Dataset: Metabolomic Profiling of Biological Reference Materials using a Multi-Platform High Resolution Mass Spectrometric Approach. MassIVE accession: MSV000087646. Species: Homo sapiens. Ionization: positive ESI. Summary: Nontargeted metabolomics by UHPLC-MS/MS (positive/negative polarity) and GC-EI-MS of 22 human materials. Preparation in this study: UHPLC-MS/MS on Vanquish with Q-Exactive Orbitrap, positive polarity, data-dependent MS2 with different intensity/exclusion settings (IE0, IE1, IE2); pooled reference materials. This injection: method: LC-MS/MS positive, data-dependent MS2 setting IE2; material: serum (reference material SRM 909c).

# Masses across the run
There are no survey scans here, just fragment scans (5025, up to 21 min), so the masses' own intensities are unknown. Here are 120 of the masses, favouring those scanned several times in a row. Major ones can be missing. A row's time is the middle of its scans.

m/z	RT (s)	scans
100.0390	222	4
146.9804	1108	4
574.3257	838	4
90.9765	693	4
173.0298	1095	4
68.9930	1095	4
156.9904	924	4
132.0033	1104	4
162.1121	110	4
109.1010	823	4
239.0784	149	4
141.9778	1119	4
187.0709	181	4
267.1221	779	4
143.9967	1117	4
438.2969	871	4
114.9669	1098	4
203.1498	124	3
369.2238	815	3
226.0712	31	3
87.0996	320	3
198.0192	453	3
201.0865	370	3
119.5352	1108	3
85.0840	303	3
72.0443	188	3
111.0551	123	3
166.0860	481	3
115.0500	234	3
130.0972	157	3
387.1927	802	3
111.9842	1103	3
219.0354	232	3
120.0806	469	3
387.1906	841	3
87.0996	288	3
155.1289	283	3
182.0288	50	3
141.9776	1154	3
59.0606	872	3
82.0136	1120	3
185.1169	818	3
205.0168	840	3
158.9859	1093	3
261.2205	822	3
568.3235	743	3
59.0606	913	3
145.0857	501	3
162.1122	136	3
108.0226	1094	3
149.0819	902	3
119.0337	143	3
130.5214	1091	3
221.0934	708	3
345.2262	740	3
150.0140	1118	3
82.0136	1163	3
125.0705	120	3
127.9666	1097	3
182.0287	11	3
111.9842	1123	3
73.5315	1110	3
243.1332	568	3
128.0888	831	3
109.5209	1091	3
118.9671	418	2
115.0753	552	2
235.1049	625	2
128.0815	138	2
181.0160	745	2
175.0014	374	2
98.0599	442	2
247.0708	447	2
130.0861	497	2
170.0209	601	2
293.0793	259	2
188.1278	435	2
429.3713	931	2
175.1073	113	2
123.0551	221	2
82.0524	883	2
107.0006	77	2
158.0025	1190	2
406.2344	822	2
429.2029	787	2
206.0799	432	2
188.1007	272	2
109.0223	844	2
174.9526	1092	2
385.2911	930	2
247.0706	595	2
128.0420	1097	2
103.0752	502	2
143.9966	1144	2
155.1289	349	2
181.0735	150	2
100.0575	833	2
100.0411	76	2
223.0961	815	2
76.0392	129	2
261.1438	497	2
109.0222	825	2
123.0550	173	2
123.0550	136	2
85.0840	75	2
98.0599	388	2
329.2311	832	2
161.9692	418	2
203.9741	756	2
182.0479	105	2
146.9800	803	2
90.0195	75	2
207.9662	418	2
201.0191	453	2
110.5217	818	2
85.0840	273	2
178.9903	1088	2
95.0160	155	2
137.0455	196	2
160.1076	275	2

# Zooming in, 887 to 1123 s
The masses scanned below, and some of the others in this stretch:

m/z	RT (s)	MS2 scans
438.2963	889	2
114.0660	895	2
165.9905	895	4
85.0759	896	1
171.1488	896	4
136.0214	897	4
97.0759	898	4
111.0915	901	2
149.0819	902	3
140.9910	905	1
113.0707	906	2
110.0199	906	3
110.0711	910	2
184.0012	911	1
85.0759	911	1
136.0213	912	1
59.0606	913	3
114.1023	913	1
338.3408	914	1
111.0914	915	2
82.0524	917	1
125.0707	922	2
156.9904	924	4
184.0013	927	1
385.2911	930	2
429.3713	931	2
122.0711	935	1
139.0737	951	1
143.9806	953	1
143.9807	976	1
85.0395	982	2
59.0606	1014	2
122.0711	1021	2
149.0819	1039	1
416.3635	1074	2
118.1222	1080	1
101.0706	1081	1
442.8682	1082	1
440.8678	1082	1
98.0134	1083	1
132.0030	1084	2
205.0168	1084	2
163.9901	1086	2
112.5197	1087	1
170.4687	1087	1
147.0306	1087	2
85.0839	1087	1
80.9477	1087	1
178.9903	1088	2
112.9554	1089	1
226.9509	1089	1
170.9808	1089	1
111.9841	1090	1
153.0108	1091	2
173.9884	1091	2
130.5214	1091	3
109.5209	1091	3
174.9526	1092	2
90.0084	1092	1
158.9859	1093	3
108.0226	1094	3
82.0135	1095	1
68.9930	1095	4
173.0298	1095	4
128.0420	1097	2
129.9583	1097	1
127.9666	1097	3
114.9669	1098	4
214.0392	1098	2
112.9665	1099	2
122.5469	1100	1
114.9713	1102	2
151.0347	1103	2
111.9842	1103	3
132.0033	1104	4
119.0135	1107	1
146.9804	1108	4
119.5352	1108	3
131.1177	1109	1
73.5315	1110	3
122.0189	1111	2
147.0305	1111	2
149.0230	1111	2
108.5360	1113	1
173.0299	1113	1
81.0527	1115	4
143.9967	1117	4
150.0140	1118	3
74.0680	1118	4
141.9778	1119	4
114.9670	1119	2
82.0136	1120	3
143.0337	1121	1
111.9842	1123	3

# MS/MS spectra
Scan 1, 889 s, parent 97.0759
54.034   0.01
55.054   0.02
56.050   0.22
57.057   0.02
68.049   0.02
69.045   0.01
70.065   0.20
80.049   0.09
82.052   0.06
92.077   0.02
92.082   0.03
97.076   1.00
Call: The ion is C5H9N2+.
Peak assignments: 97.076: precursor | 80.049: C5H6N+ | 70.065: C4H8N+ | 69.045: C3H5N2+ | 68.049: C4H6N+ | 56.050: C3H6N+ | 55.054: C4H7+ | 54.034: C3H4N+

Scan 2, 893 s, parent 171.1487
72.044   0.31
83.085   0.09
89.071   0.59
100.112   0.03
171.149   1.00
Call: C9H19N2O+; most likely C9H18N2O as [M+H]+. No structure assigned.
Peak assignments: 171.149: precursor | 100.112: C6H14N+ | 89.071: C3H9N2O+ | 83.085: C6H11+ | 72.044: C3H6NO+
Ranked candidates for C9H18N2O [M+H]+: 3-Cyclohexyl-1,1-dimethylurea, CN(C)C(=O)NC1CCCCC1 (0.28) | other (0.72)

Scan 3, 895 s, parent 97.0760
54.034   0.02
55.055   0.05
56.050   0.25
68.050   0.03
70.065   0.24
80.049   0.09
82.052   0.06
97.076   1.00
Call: The ion is C5H9N2+.
Peak assignments: 97.076: precursor | 80.049: C5H6N+ | 70.065: C4H8N+ | 68.050: C4H6N+ | 56.050: C3H6N+ | 55.055: C4H7+ | 54.034: C3H4N+

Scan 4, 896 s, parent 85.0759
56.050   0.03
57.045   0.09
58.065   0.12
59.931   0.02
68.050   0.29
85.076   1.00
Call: The ion is C4H9N2+.
Peak assignments: 85.076: precursor | 68.050: C4H6N+ | 58.065: C3H8N+ | 57.045: C2H5N2+ | 56.050: C3H6N+
Ranked candidates for C4H8N2 [M+H]+: 4-aminobutanenitrile, N#CCCCN (0.11) | 2-methylpropane-1,3-diimine, CC(C=N)C=N (0.04) | other (0.85)

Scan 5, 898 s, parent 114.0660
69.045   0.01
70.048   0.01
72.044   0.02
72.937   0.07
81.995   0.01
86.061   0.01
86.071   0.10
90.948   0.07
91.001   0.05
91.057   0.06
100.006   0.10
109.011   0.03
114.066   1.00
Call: C4H8N3O+; most likely C4H7N3O as [M+H]+. No structure assigned.

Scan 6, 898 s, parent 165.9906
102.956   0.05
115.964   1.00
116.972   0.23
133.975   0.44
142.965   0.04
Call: Likely inorganic or metal-containing ion.

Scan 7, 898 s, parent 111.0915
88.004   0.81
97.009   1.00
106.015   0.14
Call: The ion is C6H11N2+. This scan alone may not settle the call. Much of the strong signal is not assigned to this ion.

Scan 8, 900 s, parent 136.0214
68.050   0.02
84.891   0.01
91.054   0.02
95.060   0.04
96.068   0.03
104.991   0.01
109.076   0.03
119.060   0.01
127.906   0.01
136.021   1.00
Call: Ion formula probably C7H6NS+. This scan alone may not settle the call.

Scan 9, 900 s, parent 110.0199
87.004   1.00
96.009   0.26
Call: Likely inorganic or metal-containing ion.

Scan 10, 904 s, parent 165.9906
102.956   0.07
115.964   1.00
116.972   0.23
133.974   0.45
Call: Likely inorganic or metal-containing ion.

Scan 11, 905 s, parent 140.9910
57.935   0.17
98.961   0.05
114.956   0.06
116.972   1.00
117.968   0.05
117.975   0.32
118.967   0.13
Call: Likely inorganic or metal-containing ion.

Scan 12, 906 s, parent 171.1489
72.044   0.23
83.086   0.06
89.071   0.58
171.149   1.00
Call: Tentatively 3-Cyclohexyl-1,1-dimethylurea, CN(C)C(=O)NC1CCCCC1 or a related isomer (C9H18N2O, [M+H]+).
Peak assignments: 171.149: precursor | 89.071: C3H9N2O+ | 83.086: C6H11+ | 72.044: C3H6NO+
Ranked candidates for C9H18N2O [M+H]+: 3-Cyclohexyl-1,1-dimethylurea, CN(C)C(=O)NC1CCCCC1 (0.33) | other (0.67)

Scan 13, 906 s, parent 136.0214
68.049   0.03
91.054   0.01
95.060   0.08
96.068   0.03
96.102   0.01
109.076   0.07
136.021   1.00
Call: Ion formula probably C7H6NS+. This scan alone may not settle the call.

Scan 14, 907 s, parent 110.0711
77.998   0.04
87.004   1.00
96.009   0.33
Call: Ion formula probably C5H8N3+. This scan alone may not settle the call. Much of the strong signal is not assigned to this ion.

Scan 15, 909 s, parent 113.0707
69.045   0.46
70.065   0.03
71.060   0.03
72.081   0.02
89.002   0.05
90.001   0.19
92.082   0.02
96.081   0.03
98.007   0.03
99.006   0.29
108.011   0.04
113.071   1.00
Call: C5H9N2O+; most likely C5H8N2O as [M+H]+. No structure assigned.

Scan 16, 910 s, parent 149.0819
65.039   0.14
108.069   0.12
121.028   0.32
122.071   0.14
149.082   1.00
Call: C7H9N4+; most likely C7H8N4 as [M+H]+. No structure assigned.
Peak assignments: 149.082: precursor | 122.071: C6H8N3+ | 108.069: C6H8N2+• | 65.039: C5H5+
Ranked candidates for C7H8N4 [M+H]+: 4,7-dimethyl-2H-imidazo[4,5-d]pyridazine, Cc1nnc(C)c2c1=NCN=2 (0.08) | 2-(2-aminopyrimidin-4-yl)propanenitrile, CC(C#N)c1ccnc(N)n1 (0.05) | CN1C=NC2C=NC=NC1=C2 (0.04) | other (0.83)

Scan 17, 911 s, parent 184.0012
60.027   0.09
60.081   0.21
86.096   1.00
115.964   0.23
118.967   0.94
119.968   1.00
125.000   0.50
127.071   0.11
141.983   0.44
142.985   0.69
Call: Likely inorganic or metal-containing ion.

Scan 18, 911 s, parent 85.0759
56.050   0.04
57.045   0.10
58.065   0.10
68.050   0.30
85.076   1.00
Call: The ion is C4H9N2+.
Peak assignments: 85.076: precursor | 68.050: C4H6N+ | 58.065: C3H8N+ | 57.045: C2H5N2+ | 56.050: C3H6N+
Ranked candidates for C4H8N2 [M+H]+: 4-aminobutanenitrile, N#CCCCN (0.11) | 2-methylpropane-1,3-diimine, CC(C=N)C=N (0.04) | other (0.85)

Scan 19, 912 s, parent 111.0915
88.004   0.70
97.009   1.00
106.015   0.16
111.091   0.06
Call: The ion is C6H11N2+. This scan alone may not settle the call. Much of the strong signal is not assigned to this ion.

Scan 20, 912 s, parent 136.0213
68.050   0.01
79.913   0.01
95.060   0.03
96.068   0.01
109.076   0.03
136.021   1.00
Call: Ion formula probably C7H6NS+.

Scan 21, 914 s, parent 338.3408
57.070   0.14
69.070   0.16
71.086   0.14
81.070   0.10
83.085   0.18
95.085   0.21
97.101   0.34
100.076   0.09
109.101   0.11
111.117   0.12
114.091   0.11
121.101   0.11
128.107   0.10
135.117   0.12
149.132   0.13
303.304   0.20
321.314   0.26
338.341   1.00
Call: Tentative: FA 22:1 amide (C22H43NO, [M+H]+). The chain is known only by its carbons and double bonds.
Peak assignments: 338.341: precursor | 321.314: C22H41O+ | 303.304: C22H39+ | 149.132: C11H17+ | 135.117: C10H15+ | 128.107: C7H14NO+ | 121.101: C9H13+ | 114.091: C6H12NO+ | 111.117: C8H15+ | 109.101: C8H13+ | 100.076: C5H10NO+ | 97.101: C7H13+ | 95.085: C7H11+ | 83.085: C6H11+ | 81.070: C6H9+ | 71.086: C5H11+ | 69.070: C5H9+ | 57.070: C4H9+

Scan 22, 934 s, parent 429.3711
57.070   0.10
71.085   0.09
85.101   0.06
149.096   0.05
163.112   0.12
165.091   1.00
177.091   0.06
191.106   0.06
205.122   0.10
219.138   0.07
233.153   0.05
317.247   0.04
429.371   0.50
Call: The ion is C29H49O2+.
Peak assignments: 429.371: precursor | 317.247: C21H33O2+ | 233.153: C15H21O2+ | 219.138: C14H19O2+ | 205.122: C13H17O2+ | 191.106: C12H15O2+ | 177.091: C11H13O2+ | 165.091: C10H13O2+ | 163.112: C11H15O+ | 149.096: C10H13O+ | 85.101: C6H13+ | 71.085: C5H11+ | 57.070: C4H9+
Ranked candidates: Cc1c(C)c2c(c(C)c1O)C=CC(C)(CCCC(C)CCCC(C)CCCC(C)C)O2 as [M+H]+ (0.12) | Tocopherylquinone, CC1=C(C)C(=O)C(CCC(C)(O)CCCC(C)CCCC(C)CCCC(C)C)=C(C)C1=O as [M+H-H2O]+ (0.09) | Cc1c(C)c2c(c(C)c1O)CCC(C)(CCCC(C)CCCC(C)CCCC(C)(C)O)O2 as [M+H-H2O]+ (0.04) | 13-hydroxy-alpha-tocopherol, Cc1c(C)c2c(c(C)c1O)CCC(C)(CCCC(C)CCCC(C)CCCC(C)CO)O2 as [M+H-H2O]+ (0.03) | other (0.72)

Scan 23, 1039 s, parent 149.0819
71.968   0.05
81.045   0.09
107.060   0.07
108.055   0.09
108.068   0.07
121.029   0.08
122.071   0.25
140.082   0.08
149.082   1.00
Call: The ion is C7H9N4+.
Peak assignments: 149.082: precursor | 122.071: C6H8N3+ | 108.068: C6H8N2+• | 108.055: C5H6N3+ | 107.060: C6H7N2+ | 81.045: C4H5N2+

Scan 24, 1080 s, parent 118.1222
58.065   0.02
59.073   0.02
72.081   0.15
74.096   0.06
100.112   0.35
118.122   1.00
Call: N,N-Diethylethanolamine, CCN(CC)CCO or a close isomer (C6H15NO, [M+H]+).
Peak assignments: 118.122: precursor | 100.112: C6H14N+ | 74.096: C4H12N+ | 72.081: C4H10N+ | 58.065: C3H8N+
Ranked candidates for C6H15NO [M+H]+: N,N-Diethylethanolamine, CCN(CC)CCO (0.45) | other (0.55)

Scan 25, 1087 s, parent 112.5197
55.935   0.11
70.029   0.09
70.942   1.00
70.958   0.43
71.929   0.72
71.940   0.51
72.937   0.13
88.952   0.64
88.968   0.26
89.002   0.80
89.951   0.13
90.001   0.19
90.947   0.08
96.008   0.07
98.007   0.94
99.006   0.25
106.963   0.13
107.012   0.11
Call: Not annotated.

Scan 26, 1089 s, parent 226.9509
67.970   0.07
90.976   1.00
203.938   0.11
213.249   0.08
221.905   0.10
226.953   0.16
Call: Likely salt cluster ion.

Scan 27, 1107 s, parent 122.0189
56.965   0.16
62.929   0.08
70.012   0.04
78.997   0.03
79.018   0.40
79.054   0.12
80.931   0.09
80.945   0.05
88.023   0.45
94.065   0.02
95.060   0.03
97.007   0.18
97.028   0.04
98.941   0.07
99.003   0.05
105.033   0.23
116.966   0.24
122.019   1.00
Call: Unknown.

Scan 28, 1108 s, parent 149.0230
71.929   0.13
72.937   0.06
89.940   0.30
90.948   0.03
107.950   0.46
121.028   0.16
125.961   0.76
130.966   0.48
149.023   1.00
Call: Likely inorganic or metal-containing ion.

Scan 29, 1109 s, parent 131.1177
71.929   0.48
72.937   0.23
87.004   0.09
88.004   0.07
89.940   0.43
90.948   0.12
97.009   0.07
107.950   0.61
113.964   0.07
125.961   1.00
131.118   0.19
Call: The ion is C6H15N2O+. Much of the strong signal is not assigned to this ion.

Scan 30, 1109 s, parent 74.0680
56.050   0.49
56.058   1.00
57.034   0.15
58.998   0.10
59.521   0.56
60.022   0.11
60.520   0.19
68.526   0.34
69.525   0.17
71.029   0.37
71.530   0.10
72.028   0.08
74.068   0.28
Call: The ion is C4H9O+. The selected precursor is its M+1 isotope peak.

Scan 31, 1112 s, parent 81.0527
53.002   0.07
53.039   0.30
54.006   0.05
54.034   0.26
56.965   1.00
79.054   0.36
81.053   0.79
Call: Unassigned.

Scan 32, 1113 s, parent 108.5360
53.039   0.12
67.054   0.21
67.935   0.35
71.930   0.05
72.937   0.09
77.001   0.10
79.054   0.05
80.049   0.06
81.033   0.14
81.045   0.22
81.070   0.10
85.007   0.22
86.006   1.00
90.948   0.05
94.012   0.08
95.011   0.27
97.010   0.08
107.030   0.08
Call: Unknown.

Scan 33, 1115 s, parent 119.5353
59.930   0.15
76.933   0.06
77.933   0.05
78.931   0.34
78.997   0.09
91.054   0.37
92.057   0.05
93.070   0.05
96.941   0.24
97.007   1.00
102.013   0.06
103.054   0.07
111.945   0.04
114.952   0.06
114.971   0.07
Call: No annotation.

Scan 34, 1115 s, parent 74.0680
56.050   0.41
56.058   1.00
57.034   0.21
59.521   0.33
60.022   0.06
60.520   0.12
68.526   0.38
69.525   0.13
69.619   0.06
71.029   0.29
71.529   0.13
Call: The ion is C4H9O+. The selected precursor is its M+1 isotope peak.

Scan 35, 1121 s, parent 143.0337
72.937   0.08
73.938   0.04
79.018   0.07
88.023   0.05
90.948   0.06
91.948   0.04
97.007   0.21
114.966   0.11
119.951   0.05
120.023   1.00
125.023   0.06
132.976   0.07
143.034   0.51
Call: C6H7O4+; most likely C6H6O4 as [M+H]+. No structure assigned. Much of the strong signal is not assigned to this ion.

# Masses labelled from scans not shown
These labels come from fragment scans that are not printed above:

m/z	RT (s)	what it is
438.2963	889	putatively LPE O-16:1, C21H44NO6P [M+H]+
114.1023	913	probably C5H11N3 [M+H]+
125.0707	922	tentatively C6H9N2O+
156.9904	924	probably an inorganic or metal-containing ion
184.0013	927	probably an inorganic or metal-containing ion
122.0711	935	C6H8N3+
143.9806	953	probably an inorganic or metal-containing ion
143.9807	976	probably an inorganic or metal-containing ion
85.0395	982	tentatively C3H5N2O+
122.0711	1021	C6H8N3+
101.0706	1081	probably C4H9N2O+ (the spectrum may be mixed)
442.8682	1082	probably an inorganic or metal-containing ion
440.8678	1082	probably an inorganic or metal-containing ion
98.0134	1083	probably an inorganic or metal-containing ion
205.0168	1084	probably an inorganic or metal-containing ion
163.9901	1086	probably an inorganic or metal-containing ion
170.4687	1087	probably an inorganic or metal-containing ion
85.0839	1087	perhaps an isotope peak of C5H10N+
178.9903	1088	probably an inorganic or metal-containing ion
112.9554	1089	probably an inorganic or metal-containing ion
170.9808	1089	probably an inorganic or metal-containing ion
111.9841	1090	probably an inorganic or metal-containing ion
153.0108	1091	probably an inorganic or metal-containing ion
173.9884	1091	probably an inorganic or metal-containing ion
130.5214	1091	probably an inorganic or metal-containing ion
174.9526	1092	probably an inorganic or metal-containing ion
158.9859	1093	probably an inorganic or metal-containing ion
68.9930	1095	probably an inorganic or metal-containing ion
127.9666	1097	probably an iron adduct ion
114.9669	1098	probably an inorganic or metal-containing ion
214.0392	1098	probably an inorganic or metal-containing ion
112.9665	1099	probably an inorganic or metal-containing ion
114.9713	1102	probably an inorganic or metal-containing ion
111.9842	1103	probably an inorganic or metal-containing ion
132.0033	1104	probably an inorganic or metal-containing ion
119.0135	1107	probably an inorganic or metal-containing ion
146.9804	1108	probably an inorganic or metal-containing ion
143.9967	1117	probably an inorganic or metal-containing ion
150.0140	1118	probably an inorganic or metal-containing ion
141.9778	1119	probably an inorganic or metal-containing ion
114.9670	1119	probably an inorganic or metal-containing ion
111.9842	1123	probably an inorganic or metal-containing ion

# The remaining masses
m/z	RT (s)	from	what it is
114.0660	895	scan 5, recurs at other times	probably C4H7N3O [M+H]+ (perhaps background, or a peak's tail)
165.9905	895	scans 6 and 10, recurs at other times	probably an inorganic or metal-containing ion (perhaps background, or a peak's tail)
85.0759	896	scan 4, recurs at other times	C4H9N2+ (perhaps background, or a peak's tail)
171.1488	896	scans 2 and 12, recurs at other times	tentatively 3-Cyclohexyl-1,1-dimethylurea or an isomer, C9H18N2O [M+H]+ (perhaps background, or a peak's tail)
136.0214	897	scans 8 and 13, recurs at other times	tentatively C7H6NS+ (perhaps background, or a peak's tail)
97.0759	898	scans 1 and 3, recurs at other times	C5H9N2+ (perhaps background, or a peak's tail)
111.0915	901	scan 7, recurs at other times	probably C6H11N2+ (the spectrum may be mixed) (perhaps background, or a peak's tail)
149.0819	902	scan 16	probably C7H8N4 [M+H]+
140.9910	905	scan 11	probably an inorganic or metal-containing ion
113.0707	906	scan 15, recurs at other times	probably C5H8N2O [M+H]+ (perhaps background, or a peak's tail)
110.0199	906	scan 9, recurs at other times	probably an inorganic or metal-containing ion (perhaps background, or a peak's tail)
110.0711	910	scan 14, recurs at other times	tentatively C5H8N3+ (the spectrum may be mixed) (perhaps background, or a peak's tail)
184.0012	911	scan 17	probably an inorganic or metal-containing ion
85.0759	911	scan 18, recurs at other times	C4H9N2+ (perhaps background, or a peak's tail)
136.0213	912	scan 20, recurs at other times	tentatively C7H6NS+ (perhaps background, or a peak's tail)
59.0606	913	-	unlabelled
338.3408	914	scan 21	tentatively FA 22:1 amide or an isomer, C22H43NO [M+H]+, usually a lab contaminant
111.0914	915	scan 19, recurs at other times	probably C6H11N2+ (the spectrum may be mixed) (perhaps background, or a peak's tail)
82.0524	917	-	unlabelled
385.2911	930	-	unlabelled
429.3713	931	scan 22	C29H49O2+
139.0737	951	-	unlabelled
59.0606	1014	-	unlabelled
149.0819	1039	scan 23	C7H9N4+
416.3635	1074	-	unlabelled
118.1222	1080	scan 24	N,N-Diethylethanolamine or an isomer, C6H15NO [M+H]+, usually a lab contaminant
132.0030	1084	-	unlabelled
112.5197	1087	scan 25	unlabelled
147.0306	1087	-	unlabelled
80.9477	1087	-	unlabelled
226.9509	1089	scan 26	probably a salt cluster ion
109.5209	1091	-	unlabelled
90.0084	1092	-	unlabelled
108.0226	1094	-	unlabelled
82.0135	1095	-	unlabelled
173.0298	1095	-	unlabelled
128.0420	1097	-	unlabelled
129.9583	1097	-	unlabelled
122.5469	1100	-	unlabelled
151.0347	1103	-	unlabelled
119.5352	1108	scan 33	unlabelled
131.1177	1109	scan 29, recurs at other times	probably C6H15N2O+ (the spectrum may be mixed) (perhaps background, or a peak's tail)
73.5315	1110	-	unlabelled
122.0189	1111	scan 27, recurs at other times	unlabelled (perhaps background, or a peak's tail)
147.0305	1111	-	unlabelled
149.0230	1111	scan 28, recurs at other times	probably an inorganic or metal-containing ion (perhaps background, or a peak's tail)
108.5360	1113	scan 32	unlabelled
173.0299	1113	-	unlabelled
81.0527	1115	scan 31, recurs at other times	unlabelled (perhaps background, or a peak's tail)
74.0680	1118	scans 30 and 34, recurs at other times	perhaps an isotope peak of C4H9O+ (perhaps background, or a peak's tail)
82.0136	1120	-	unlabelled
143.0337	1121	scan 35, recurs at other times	probably C6H6O4 [M+H]+ (the spectrum may be mixed) (perhaps background, or a peak's tail)